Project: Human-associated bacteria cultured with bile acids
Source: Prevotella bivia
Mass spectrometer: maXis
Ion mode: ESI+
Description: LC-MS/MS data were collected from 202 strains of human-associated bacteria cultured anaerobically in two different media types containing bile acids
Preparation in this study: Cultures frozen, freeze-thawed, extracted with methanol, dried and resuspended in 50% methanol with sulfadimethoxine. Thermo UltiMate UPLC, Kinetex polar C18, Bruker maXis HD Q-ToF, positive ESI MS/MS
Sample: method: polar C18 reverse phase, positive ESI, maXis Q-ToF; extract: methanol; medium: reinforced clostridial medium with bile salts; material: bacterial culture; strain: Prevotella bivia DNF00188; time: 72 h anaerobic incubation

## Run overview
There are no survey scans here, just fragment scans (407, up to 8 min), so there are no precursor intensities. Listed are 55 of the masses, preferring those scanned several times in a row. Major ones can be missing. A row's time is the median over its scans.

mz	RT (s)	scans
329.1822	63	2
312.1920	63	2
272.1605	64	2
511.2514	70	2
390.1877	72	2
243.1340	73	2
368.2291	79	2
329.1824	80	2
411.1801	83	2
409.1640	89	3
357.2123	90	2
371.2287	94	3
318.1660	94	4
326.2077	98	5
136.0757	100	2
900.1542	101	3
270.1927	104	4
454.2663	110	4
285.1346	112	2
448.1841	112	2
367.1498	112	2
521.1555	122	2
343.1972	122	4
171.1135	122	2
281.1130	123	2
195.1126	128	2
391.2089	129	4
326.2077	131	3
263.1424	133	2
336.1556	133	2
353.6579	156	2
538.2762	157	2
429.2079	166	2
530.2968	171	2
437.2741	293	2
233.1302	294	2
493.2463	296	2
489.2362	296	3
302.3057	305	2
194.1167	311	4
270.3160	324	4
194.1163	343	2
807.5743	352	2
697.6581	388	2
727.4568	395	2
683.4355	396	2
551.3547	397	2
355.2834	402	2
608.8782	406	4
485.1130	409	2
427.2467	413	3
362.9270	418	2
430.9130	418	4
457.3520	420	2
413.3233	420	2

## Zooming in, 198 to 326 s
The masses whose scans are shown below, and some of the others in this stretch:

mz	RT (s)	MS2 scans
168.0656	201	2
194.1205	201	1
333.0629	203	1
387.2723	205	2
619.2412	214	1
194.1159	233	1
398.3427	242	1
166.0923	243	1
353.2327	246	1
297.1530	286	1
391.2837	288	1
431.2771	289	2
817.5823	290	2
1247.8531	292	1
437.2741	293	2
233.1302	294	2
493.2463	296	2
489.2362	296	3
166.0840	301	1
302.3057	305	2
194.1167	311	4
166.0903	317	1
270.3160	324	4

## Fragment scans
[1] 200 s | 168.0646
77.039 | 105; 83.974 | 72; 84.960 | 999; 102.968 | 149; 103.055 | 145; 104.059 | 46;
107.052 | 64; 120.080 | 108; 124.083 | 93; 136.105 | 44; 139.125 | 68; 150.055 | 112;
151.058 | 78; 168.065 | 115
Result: Best ion formula, uncertain: C8H10NO3+. This scan alone may not settle the call. Some main peaks are unassigned, so the spectrum may be mixed.

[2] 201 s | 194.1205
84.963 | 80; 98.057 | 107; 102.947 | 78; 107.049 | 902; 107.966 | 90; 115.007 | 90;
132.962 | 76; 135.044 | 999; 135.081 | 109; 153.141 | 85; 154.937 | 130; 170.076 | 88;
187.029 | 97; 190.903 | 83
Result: Unassigned.

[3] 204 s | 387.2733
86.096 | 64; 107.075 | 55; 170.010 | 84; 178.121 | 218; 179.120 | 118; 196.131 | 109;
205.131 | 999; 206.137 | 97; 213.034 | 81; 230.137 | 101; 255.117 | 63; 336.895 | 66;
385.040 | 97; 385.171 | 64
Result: Composition C20H36N4NaO2+; not identified further. This scan alone may not settle the call.
Annotated peaks:
- m/z 86.096 C5H12N+
- m/z 178.121 C9H17NNaO+
- m/z 196.131 C9H19NNaO2+ loss of C11H17N3
- m/z 205.131 C10H18N2NaO+ loss of C10H18N2O

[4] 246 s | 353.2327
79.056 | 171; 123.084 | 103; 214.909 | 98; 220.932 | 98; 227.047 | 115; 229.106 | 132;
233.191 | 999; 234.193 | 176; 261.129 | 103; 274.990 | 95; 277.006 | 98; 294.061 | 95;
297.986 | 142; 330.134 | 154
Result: Composition C20H33O5+; not identified further.
Annotated peaks:
- m/z 229.106 C11H17O5+ loss of C9H16
- m/z 233.191 C16H25O+ loss of C4H8O4

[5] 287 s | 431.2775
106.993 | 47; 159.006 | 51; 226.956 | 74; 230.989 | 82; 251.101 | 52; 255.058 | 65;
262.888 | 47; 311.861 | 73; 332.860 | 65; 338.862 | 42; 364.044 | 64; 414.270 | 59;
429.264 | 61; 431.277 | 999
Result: Composition C24H40NaO5+; not identified further. This scan alone may not settle the call.

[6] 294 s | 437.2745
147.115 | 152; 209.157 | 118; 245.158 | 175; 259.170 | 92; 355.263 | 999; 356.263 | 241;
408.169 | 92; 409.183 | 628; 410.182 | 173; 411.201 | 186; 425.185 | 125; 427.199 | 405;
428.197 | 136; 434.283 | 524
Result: Best ion formula, uncertain: C25H41O4S+. This scan alone may not settle the call. Some main peaks are unassigned, so the spectrum may be mixed.

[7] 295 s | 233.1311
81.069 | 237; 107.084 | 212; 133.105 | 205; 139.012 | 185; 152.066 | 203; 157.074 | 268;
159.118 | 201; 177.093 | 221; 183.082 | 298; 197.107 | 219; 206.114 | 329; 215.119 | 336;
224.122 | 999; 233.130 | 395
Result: Mass differences fit H2O to 215.119. Small ions: 81.069 C6H9+.

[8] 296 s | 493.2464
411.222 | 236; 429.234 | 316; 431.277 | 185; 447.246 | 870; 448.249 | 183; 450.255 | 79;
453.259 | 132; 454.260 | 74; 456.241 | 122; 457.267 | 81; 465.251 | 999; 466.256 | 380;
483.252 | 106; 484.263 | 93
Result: Best ion formula, uncertain: C27H33N4O5+. This scan alone may not settle the call.

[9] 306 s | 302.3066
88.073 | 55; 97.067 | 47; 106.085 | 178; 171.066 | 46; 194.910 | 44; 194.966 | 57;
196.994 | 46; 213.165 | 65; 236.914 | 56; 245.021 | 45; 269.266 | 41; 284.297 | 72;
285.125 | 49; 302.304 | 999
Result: Best ion formula, uncertain: C18H40NO2+.

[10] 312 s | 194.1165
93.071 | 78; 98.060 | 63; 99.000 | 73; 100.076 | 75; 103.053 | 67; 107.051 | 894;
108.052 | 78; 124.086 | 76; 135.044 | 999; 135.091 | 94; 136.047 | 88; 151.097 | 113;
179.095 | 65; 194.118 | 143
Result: Best ion formula, uncertain: C11H16NO2+. This scan alone may not settle the call.

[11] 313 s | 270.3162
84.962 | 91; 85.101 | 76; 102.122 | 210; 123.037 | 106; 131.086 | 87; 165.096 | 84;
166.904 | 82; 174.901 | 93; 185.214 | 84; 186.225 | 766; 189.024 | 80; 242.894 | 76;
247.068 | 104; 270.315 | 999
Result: Best ion formula, uncertain: C18H40N+. Some main peaks are unassigned, so the spectrum may be mixed.

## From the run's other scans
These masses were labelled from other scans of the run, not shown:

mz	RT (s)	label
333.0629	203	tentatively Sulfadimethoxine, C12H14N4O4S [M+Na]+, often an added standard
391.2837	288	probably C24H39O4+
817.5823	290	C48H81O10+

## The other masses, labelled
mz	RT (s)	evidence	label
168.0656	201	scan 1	tentatively C8H10NO3+ (the spectrum may be mixed)
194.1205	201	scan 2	unassigned
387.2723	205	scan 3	probably C20H36N4NaO2+
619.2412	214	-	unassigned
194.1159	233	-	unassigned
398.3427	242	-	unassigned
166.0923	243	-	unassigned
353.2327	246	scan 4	C20H33O5+
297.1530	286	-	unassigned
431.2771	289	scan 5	probably C24H40NaO5+
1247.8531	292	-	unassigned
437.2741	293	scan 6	tentatively C25H41O4S+ (the spectrum may be mixed)
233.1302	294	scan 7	unassigned
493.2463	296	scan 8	tentatively C27H33N4O5+
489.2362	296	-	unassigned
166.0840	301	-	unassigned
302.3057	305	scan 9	tentatively C18H40NO2+
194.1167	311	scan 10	tentatively C11H16NO2+
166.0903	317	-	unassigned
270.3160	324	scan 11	tentatively C18H40N+ (the spectrum may be mixed)